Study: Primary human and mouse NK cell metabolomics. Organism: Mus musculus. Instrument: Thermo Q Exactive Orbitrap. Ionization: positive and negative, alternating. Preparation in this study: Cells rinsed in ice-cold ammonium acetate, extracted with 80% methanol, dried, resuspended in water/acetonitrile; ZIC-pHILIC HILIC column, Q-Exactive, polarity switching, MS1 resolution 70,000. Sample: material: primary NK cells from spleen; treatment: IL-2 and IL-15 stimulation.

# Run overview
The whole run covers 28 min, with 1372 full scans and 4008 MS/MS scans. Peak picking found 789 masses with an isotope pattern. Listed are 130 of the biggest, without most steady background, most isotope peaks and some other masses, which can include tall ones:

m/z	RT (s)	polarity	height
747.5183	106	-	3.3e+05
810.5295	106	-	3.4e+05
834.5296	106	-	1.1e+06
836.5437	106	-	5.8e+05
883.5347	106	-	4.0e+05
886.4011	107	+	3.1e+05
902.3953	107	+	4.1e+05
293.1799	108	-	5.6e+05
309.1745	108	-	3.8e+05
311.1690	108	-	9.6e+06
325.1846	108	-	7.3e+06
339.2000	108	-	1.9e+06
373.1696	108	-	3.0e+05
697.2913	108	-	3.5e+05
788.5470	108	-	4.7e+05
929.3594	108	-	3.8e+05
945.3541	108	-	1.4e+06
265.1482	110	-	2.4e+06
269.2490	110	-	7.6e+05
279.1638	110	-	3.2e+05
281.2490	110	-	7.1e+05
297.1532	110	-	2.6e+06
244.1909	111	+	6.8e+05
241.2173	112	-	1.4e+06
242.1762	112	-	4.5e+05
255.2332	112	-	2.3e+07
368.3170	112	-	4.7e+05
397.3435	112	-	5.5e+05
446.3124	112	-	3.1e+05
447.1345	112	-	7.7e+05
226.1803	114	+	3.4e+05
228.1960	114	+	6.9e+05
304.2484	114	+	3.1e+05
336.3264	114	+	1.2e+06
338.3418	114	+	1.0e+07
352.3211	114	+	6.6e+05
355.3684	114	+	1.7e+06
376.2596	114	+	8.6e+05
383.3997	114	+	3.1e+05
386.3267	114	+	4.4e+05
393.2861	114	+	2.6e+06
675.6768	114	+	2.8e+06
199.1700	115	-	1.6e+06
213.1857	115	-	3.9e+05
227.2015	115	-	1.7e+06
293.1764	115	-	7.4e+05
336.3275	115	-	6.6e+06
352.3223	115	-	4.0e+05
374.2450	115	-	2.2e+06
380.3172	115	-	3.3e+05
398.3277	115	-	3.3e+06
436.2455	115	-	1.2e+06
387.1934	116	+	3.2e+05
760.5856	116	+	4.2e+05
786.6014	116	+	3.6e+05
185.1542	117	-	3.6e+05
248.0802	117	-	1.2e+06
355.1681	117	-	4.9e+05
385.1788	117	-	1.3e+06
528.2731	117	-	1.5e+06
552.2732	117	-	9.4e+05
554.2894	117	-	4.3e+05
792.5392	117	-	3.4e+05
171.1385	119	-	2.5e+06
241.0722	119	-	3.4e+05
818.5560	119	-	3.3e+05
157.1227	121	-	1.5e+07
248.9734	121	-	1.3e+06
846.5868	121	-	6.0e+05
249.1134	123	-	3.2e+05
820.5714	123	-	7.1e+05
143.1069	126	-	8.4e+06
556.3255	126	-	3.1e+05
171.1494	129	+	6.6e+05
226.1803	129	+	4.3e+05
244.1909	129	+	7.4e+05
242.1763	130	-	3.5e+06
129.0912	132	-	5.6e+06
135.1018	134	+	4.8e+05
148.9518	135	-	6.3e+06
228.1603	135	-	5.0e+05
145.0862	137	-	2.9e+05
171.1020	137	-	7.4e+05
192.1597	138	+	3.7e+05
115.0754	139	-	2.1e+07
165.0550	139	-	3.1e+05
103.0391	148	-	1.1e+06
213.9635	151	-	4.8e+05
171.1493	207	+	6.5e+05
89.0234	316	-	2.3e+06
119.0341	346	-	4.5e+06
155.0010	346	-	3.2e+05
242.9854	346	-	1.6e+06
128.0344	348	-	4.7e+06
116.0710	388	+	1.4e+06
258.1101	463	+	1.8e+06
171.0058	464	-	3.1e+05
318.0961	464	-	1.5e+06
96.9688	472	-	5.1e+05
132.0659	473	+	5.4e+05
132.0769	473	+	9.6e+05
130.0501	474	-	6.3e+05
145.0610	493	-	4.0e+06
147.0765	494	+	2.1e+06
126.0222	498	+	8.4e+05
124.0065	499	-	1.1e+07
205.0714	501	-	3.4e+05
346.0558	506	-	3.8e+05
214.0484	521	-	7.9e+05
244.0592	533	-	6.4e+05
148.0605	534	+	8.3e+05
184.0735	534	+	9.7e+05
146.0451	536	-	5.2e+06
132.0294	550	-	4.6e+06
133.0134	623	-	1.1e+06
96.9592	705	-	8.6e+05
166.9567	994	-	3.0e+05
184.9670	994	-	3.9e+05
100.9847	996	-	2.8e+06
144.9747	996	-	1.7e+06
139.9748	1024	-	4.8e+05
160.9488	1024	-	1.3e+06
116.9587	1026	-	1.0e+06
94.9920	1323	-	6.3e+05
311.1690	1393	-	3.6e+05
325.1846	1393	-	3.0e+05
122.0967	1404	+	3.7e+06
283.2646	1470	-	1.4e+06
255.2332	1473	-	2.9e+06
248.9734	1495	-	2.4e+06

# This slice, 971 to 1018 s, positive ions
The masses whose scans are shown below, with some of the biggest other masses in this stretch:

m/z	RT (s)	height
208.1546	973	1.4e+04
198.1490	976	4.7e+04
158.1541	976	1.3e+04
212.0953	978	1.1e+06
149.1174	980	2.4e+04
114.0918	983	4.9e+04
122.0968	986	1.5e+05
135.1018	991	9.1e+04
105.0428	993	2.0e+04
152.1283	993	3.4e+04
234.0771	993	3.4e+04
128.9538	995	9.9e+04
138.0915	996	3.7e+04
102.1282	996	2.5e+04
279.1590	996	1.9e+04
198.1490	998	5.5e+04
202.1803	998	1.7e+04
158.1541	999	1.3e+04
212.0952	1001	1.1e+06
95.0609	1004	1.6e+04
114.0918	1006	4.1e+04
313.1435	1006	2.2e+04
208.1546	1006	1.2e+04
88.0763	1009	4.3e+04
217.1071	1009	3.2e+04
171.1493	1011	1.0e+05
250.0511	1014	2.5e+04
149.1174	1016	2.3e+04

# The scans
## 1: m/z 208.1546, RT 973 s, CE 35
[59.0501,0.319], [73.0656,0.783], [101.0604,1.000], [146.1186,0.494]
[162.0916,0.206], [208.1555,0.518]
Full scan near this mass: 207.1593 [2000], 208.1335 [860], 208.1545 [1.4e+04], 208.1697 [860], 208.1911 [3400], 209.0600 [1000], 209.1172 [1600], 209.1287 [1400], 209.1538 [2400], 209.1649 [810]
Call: Tentative composition C9H22NO4+.
Fragment ions:
m/z 59.0501 C3H7O+
m/z 73.0656 C4H9O+
m/z 101.0604 C5H9O2+
m/z 208.1555 C9H22NO4+ precursor

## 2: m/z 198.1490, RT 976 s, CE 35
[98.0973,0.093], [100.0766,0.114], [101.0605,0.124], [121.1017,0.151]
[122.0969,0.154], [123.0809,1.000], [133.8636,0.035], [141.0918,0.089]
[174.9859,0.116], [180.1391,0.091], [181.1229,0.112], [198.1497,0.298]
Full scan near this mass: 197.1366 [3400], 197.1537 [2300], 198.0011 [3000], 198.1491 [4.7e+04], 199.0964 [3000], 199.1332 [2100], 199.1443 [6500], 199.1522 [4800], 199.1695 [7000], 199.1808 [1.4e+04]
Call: The ion is C11H20NO2+.
Fragment ions:
m/z 98.0973 C6H12N+
m/z 100.0766 C5H10NO+ (loss of C6H10O)
m/z 101.0605 C5H9O2+ (loss of C6H11N)
m/z 121.1017 C9H13+ (loss of C2H7NO2)
m/z 122.0969 C8H12N+ (loss of C3H8O2)
m/z 123.0809 C8H11O+ (loss of C3H9NO)
m/z 141.0918 C8H13O2+ (loss of C3H7N)
m/z 180.1391 C11H18NO+ (loss of H2O)
m/z 181.1229 C11H17O2+ (loss of NH3)
m/z 198.1497 C11H20NO2+ precursor

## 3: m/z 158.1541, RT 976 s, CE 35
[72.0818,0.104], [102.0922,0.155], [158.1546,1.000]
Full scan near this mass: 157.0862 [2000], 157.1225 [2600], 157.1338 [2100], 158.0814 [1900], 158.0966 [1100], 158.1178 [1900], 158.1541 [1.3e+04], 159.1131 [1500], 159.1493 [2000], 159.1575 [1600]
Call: The ion is C9H20NO+. This scan alone may not settle the call.
Chance of each structure for C9H19NO [M+H]+:
1-(1,2-dimethylpyrrolidin-2-yl)propan-2-ol, CC(O)CC1(C)CCCN1C 12%
1-(2,5-dimethylpyrrolidin-1-yl)propan-2-ol, CC(O)CN1C(C)CCC1C 5%
something else 83%
Fragment ions:
m/z 72.0818 C4H10N+ (loss of C5H10O)
m/z 102.0922 C5H12NO+ (loss of C4H8)
m/z 158.1546 C9H20NO+ precursor

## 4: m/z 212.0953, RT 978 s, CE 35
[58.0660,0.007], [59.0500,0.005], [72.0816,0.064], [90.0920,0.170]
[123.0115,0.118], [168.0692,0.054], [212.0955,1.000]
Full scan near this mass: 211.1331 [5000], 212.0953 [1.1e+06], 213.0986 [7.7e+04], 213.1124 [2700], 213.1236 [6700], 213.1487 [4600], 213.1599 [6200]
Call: The ion is C7H18NO4S+. Likely class: Organic sulfonic acids and derivatives.
Fragment ions:
m/z 72.0816 C4H10N+
m/z 90.0920 C4H12NO+
m/z 123.0115 C3H7O3S+ (loss of C4H11NO)
m/z 168.0692 C5H14NO3S+ (loss of C2H4O)
m/z 212.0955 C7H18NO4S+ precursor

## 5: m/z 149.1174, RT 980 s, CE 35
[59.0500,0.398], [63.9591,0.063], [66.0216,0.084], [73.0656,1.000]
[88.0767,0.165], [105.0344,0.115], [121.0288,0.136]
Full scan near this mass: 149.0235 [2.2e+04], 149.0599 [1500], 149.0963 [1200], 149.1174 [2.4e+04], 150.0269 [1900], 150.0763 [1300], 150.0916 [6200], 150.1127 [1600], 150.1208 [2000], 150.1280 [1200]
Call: Tentative composition C7H17O3+. The call may need more than this one scan. The spectrum may be mixed.
Chance of each structure for C7H16O3 [M+H]+:
1-(1-methoxypropan-2-yloxy)propan-2-ol, COCC(C)OCC(C)O 15%
something else 85%
Fragment ions:
m/z 59.0500 C3H7O+ (loss of C4H10O2)
m/z 73.0656 C4H9O+ (loss of C3H8O2)

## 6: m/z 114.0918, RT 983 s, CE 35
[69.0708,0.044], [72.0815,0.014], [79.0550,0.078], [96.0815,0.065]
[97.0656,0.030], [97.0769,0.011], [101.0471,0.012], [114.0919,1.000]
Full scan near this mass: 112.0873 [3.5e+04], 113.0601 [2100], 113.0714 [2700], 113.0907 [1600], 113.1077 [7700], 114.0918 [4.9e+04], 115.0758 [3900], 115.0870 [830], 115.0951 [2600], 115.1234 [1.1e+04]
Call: The ion is C6H12NO+.
Fragment ions:
m/z 69.0708 C5H9+ (loss of CH3NO)
m/z 72.0815 C4H10N+ (loss of C2H2O)
m/z 79.0550 C6H7+ (loss of H2O + NH3)
m/z 96.0815 C6H10N+ (loss of H2O)
m/z 97.0656 C6H9O+ (loss of NH3)
m/z 114.0919 C6H12NO+ precursor

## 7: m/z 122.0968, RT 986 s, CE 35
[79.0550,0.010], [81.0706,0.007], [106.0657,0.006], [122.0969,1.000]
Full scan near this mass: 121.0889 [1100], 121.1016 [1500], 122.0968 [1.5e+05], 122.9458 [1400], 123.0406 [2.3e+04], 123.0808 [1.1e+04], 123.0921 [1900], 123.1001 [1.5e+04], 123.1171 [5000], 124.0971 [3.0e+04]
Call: The ion is C8H12N+.
Fragment ions:
m/z 79.0550 C6H7+ (loss of C2H5N)
m/z 81.0706 C6H9+ (loss of C2H3N)
m/z 106.0657 C7H8N+ (loss of CH4)
m/z 122.0969 C8H12N+ precursor

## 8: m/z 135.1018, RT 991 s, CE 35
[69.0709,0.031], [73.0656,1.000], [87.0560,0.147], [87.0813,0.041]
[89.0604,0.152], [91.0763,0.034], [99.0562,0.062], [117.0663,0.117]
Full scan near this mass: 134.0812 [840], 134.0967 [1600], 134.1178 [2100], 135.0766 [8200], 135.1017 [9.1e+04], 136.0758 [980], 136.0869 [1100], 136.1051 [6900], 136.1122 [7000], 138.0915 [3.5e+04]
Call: Tentatively 2-(2-Ethoxyethoxy)ethanol, CCOCCOCCO or a related isomer (C6H14O3, [M+H]+). Likely class: Organooxygen compounds.
Chance of each structure for C6H14O3 [M+H]+:
2-(2-Ethoxyethoxy)ethanol, CCOCCOCCO 46%
something else 54%
Fragment ions:
m/z 73.0656 C4H9O+ (loss of C2H6O2)
m/z 87.0813 C5H11O+ (loss of CH4O2)
m/z 89.0604 C4H9O2+ (loss of C2H6O)

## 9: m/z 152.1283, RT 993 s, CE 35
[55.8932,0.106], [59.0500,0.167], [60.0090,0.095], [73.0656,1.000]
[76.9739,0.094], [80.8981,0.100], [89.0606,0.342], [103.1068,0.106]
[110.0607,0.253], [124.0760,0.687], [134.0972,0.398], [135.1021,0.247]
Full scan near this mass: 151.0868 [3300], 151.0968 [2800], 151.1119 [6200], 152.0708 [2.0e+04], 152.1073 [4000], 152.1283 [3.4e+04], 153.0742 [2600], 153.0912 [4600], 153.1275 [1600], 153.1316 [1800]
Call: Tentatively 2-(2-Ethoxyethoxy)ethanol, CCOCCOCCO or a related isomer (C6H14O3, [M+NH4]+). Likely class: Organooxygen compounds.
Chance of each structure for C6H14O3 [M+NH4]+:
2-(2-Ethoxyethoxy)ethanol, CCOCCOCCO 48%
something else 52%
Fragment ions:
m/z 59.0500 C3H7O+
m/z 73.0656 C4H9O+
m/z 89.0606 C4H9O2+
m/z 135.1021 C6H15O3+ (loss of NH3)

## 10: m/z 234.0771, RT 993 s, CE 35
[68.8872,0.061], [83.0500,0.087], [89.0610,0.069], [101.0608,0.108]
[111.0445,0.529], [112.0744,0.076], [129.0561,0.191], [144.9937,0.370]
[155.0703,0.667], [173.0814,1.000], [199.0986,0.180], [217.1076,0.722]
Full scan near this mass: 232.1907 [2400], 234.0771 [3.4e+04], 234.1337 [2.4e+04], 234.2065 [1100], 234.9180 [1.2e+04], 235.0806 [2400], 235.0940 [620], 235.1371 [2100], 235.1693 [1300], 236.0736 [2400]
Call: Tentative composition C7H17NNaO4S+. Much of the strong signal is not assigned to this ion.

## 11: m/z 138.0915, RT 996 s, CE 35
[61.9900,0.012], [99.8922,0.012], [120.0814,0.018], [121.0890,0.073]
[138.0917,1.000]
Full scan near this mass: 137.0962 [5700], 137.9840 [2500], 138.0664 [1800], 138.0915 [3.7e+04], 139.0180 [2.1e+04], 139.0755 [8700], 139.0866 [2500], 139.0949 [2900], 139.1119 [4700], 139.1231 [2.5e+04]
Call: Ion C8H12NO+, likely [M+H]+ of C8H11NO; structure open.
Fragment ions:
m/z 120.0814 C8H10N+ (loss of H2O)
m/z 138.0917 C8H12NO+ precursor

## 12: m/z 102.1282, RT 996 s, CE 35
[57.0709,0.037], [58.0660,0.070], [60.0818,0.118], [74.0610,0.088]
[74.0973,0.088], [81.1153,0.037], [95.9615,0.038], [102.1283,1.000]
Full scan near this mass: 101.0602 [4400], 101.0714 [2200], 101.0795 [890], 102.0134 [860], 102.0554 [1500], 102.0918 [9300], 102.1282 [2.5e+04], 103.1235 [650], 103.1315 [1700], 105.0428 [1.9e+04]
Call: The ion is C6H16N+. Likely class: Organonitrogen compounds.
Fragment ions:
m/z 57.0709 C4H9+ (loss of C2H7N)
m/z 58.0660 C3H8N+ (loss of C3H8)
m/z 60.0818 C3H10N+ (loss of C3H6)
m/z 74.0973 C4H12N+ (loss of C2H4)
m/z 102.1283 C6H16N+ precursor

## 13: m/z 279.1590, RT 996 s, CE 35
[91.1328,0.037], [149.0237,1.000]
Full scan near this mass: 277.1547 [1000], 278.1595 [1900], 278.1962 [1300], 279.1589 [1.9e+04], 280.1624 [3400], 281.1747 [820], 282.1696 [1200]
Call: Ion C16H23O4+, likely [M+H]+ of C16H22O4; structure open. Likely class: Benzene and substituted derivatives.
Fragment ions:
m/z 149.0237 C8H5O3+

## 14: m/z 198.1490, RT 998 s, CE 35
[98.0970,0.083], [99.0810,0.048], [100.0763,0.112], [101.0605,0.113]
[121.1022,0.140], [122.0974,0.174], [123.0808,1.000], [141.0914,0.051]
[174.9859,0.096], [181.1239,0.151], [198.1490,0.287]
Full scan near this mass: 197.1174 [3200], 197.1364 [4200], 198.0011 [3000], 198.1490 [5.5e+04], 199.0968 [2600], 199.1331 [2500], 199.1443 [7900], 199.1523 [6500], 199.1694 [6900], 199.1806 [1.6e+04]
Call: The ion is C11H20NO2+.
Fragment ions:
m/z 98.0970 C6H12N+
m/z 99.0810 C6H11O+ (loss of C5H9NO)
m/z 100.0763 C5H10NO+ (loss of C6H10O)
m/z 101.0605 C5H9O2+ (loss of C6H11N)
m/z 121.1022 C9H13+ (loss of C2H7NO2)
m/z 122.0974 C8H12N+ (loss of C3H8O2)
m/z 123.0808 C8H11O+ (loss of C3H9NO)
m/z 141.0914 C8H13O2+ (loss of C3H7N)
m/z 181.1239 C11H17O2+ (loss of NH3)
m/z 198.1490 C11H20NO2+ precursor

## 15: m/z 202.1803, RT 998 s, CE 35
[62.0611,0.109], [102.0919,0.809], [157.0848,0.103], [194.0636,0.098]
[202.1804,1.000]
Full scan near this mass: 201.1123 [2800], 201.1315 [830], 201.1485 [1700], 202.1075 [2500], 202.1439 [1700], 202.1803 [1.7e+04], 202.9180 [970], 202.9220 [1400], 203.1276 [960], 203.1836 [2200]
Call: Likely 4-Hydroxy-1-(2-hydroxyethyl)-2,2,6,6-tetramethylpiperidine, CC1(C)CC(O)CC(C)(C)N1CCO (C11H23NO2, [M+H]+).
Chance of each structure for C11H23NO2 [M+H]+:
4-Hydroxy-1-(2-hydroxyethyl)-2,2,6,6-tetramethylpiperidine, CC1(C)CC(O)CC(C)(C)N1CCO 81%
something else 19%
Fragment ions:
m/z 62.0611 C2H8NO+
m/z 102.0919 C5H12NO+
m/z 202.1804 C11H24NO2+ precursor

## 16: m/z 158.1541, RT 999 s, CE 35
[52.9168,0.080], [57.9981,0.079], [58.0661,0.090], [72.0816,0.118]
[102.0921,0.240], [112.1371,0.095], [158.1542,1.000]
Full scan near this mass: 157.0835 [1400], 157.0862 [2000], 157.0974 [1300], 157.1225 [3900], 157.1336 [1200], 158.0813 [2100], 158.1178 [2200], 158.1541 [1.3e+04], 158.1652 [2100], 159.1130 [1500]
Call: The ion is C9H20NO+.
Chance of each structure for C9H19NO [M+H]+:
2-[methyl(3-methylbut-3-enyl)amino]propan-1-ol, C=C(C)CCN(C)C(C)CO 12%
2-[ethyl(3-methylbut-3-enyl)amino]ethanol, C=C(C)CCN(CC)CCO 4%
something else 84%
Fragment ions:
m/z 58.0661 C3H8N+
m/z 72.0816 C4H10N+ (loss of C5H10O)
m/z 102.0921 C5H12NO+ (loss of C4H8)
m/z 158.1542 C9H20NO+ precursor

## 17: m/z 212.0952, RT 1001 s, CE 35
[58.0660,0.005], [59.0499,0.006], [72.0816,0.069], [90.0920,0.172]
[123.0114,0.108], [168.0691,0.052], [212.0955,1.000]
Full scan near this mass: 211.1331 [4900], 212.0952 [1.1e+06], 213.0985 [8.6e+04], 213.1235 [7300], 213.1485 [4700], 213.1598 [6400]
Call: The ion is C7H18NO4S+. Likely class: Organic sulfonic acids and derivatives.
Fragment ions:
m/z 72.0816 C4H10N+
m/z 90.0920 C4H12NO+
m/z 123.0114 C3H7O3S+ (loss of C4H11NO)
m/z 168.0691 C5H14NO3S+ (loss of C2H4O)
m/z 212.0955 C7H18NO4S+ precursor

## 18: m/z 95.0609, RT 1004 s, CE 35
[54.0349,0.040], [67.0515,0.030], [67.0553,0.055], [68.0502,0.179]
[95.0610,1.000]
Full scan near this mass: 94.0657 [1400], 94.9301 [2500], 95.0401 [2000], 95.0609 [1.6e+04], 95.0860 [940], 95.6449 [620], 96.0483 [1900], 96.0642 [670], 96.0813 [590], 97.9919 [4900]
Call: Ion C5H7N2+, likely [M+H]+ of C5H6N2; structure open.
Fragment ions:
m/z 54.0349 C3H4N+ (loss of C2H3N)
m/z 68.0502 C4H6N+ (loss of HCN)
m/z 95.0610 C5H7N2+ precursor

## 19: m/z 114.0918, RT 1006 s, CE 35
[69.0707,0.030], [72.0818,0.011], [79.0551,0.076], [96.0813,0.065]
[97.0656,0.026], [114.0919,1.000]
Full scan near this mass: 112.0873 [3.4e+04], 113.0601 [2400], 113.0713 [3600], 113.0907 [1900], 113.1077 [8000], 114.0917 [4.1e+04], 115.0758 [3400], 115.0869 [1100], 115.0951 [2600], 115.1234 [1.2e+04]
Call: The ion is C6H12NO+.
Fragment ions:
m/z 69.0707 C5H9+ (loss of CH3NO)
m/z 72.0818 C4H10N+ (loss of C2H2O)
m/z 79.0551 C6H7+ (loss of H2O + NH3)
m/z 96.0813 C6H10N+ (loss of H2O)
m/z 97.0656 C6H9O+ (loss of NH3)
m/z 114.0919 C6H12NO+ precursor

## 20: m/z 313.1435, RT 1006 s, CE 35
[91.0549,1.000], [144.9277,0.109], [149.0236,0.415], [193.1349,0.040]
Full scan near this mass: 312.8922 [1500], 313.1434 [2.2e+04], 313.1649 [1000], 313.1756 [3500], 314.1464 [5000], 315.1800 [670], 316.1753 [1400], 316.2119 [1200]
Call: [M+H]+ of C19H20O4; probably Benzyl butyl phthalate, CCCCOC(=O)c1ccccc1C(=O)OCc1ccccc1 or a near isomer. Likely class: Benzene and substituted derivatives.
Fragment ions:
m/z 91.0549 C7H7+
m/z 149.0236 C8H5O3+

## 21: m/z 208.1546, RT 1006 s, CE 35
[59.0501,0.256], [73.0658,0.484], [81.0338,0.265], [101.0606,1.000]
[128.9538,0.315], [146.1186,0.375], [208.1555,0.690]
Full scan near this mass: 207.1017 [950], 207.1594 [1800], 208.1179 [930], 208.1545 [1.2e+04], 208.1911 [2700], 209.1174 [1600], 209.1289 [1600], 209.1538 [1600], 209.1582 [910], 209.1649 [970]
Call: Tentative composition C9H22NO4+.
Fragment ions:
m/z 59.0501 C3H7O+
m/z 73.0658 C4H9O+
m/z 81.0338 C5H5O+
m/z 101.0606 C5H9O2+
m/z 208.1555 C9H22NO4+ precursor

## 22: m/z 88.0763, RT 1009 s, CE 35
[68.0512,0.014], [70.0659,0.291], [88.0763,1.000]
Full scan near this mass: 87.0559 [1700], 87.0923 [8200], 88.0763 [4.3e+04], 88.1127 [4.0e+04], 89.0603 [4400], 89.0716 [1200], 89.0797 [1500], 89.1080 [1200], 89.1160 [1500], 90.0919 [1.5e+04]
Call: Ion C4H10NO+, likely [M+H]+ of C4H9NO; structure open.
Chance of each structure:
2-(1-Aziridinyl)ethanol, OCCN1CC1 as [M+H]+ 9%
Morpholine, C1COCCN1 as [M+H]+ 6%
Diethanolamine, OCCNCCO as [M+H-H2O]+ 5%
pyrrolidin-3-ol, OC1CCNC1 as [M+H]+ 4%
something else 76%
Fragment ions:
m/z 70.0659 C4H8N+ (loss of H2O)
m/z 88.0763 C4H10NO+ precursor

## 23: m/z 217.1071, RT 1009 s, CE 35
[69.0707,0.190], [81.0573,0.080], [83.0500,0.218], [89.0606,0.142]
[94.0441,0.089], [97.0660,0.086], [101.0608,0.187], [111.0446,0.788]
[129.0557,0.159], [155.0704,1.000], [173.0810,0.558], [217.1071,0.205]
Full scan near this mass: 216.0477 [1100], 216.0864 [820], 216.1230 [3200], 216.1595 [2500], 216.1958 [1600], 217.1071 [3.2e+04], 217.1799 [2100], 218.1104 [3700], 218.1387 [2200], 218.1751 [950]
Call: Tentatively Lactone G (AA-DEG), O=C1CCCCC(=O)OCCOCCO1 (C10H16O5, [M+H]+). This scan alone may not settle the call.
Chance of each structure for C10H16O5 [M+H]+:
Lactone G (AA-DEG), O=C1CCCCC(=O)OCCOCCO1 58%
something else 42%
Fragment ions:
m/z 69.0707 C5H9+
m/z 83.0500 C5H7O+
m/z 89.0606 C4H9O2+
m/z 97.0660 C6H9O+
m/z 101.0608 C5H9O2+
m/z 111.0446 C6H7O2+
m/z 129.0557 C6H9O3+ (loss of C4H8O2)
m/z 155.0704 C8H11O3+ (loss of C2H6O2)
m/z 173.0810 C8H13O4+ (loss of C2H4O)
m/z 217.1071 C10H17O5+ precursor

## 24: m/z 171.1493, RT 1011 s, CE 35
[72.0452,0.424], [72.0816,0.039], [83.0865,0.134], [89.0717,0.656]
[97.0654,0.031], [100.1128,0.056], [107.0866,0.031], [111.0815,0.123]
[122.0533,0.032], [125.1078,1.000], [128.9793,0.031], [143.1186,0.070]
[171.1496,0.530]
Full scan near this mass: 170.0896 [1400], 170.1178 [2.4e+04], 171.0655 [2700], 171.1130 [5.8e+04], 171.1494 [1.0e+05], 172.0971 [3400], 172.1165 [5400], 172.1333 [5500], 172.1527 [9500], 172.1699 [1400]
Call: Ion C9H19N2O+, likely [M+H]+ of C9H18N2O; structure open.
Fragment ions:
m/z 72.0452 C3H6NO+ (loss of C6H13N)
m/z 83.0865 C6H11+ (loss of C3H8N2O)
m/z 89.0717 C3H9N2O+ (loss of C6H10)
m/z 100.1128 C6H14N+ (loss of C3H5NO)
m/z 111.0815 C7H11O+ (loss of C2H8N2)
m/z 125.1078 C7H13N2+ (loss of C2H6O)
m/z 143.1186 C7H15N2O+ (loss of C2H4)
m/z 171.1496 C9H19N2O+ precursor

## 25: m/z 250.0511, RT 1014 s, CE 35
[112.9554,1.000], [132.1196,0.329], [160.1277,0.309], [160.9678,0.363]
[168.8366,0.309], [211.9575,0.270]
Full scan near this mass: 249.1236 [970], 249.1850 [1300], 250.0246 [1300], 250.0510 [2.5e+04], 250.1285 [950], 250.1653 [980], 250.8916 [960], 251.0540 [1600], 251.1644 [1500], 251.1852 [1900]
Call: Reads as inorganic or metal-containing ion.

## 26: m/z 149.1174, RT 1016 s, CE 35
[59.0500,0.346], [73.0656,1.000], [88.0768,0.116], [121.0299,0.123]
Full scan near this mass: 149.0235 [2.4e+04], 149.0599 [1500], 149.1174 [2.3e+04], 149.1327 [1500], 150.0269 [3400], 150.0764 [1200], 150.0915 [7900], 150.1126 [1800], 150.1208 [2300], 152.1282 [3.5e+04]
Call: Ion C7H17O3+, likely [M+H]+ of C7H16O3; structure open. Likely class: Organooxygen compounds.
Chance of each structure for C7H16O3 [M+H]+:
1-(1-methoxypropan-2-yloxy)propan-2-ol, COCC(C)OCC(C)O 11%
2-(2-methoxypropoxy)propan-1-ol, COC(C)COC(C)CO 3%
something else 86%
Fragment ions:
m/z 59.0500 C3H7O+ (loss of C4H10O2)
m/z 73.0656 C4H9O+ (loss of C3H8O2)

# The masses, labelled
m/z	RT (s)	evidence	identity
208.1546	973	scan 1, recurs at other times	tentatively C9H22NO4+ (perhaps background, or a peak's tail)
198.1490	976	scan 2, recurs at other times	C11H20NO2+ (perhaps background, or a peak's tail)
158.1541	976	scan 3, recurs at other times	probably C9H20NO+ (perhaps background, or a peak's tail)
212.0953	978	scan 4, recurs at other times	C7H18NO4S+ (perhaps background, or a peak's tail)
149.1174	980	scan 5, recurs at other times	tentatively C7H17O3+ (the spectrum may be mixed) (perhaps background, or a peak's tail)
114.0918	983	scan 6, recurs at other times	C6H12NO+ (perhaps background, or a peak's tail)
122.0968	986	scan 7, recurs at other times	C8H12N+ (perhaps background, or a peak's tail)
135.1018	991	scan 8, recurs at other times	tentatively 2-(2-Ethoxyethoxy)ethanol or an isomer, C6H14O3 [M+H]+, usually a lab contaminant (perhaps background, or a peak's tail)
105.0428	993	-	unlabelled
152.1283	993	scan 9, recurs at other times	tentatively 2-(2-Ethoxyethoxy)ethanol or an isomer, C6H14O3 [M+NH4]+, usually a lab contaminant (perhaps background, or a peak's tail)
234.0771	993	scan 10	tentatively C7H17NNaO4S+ (the spectrum may be mixed)
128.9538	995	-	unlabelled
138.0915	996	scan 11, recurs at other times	probably C8H11NO [M+H]+ (perhaps background, or a peak's tail)
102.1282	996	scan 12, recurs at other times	C6H16N+ (perhaps background, or a peak's tail)
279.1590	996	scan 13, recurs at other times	probably C16H22O4 [M+H]+ (perhaps background, or a peak's tail)
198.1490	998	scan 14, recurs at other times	C11H20NO2+ (perhaps background, or a peak's tail)
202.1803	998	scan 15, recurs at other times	likely 4-Hydroxy-1-(2-hydroxyethyl)-2,2,6,6-tetramethylpiperidine, C11H23NO2 [M+H]+, usually a lab contaminant (perhaps background, or a peak's tail)
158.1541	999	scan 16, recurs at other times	C9H20NO+ (perhaps background, or a peak's tail)
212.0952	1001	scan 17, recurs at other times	C7H18NO4S+ (perhaps background, or a peak's tail)
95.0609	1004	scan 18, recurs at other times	probably C5H6N2 [M+H]+ (perhaps background, or a peak's tail)
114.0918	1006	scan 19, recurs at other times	C6H12NO+ (perhaps background, or a peak's tail)
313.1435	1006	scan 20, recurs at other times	likely Benzyl butyl phthalate or an isomer, C19H20O4 [M+H]+, usually a lab contaminant (perhaps background, or a peak's tail)
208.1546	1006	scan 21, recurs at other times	tentatively C9H22NO4+ (perhaps background, or a peak's tail)
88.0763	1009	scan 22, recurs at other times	probably C4H9NO [M+H]+ (perhaps background, or a peak's tail)
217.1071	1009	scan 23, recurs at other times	tentatively Lactone G (AA-DEG), C10H16O5 [M+H]+, usually a lab contaminant (perhaps background, or a peak's tail)
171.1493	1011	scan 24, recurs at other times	probably C9H18N2O [M+H]+ (perhaps background, or a peak's tail)
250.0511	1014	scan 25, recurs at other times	probably an inorganic or metal-containing ion (perhaps background, or a peak's tail)
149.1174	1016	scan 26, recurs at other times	probably C7H16O3 [M+H]+ (perhaps background, or a peak's tail)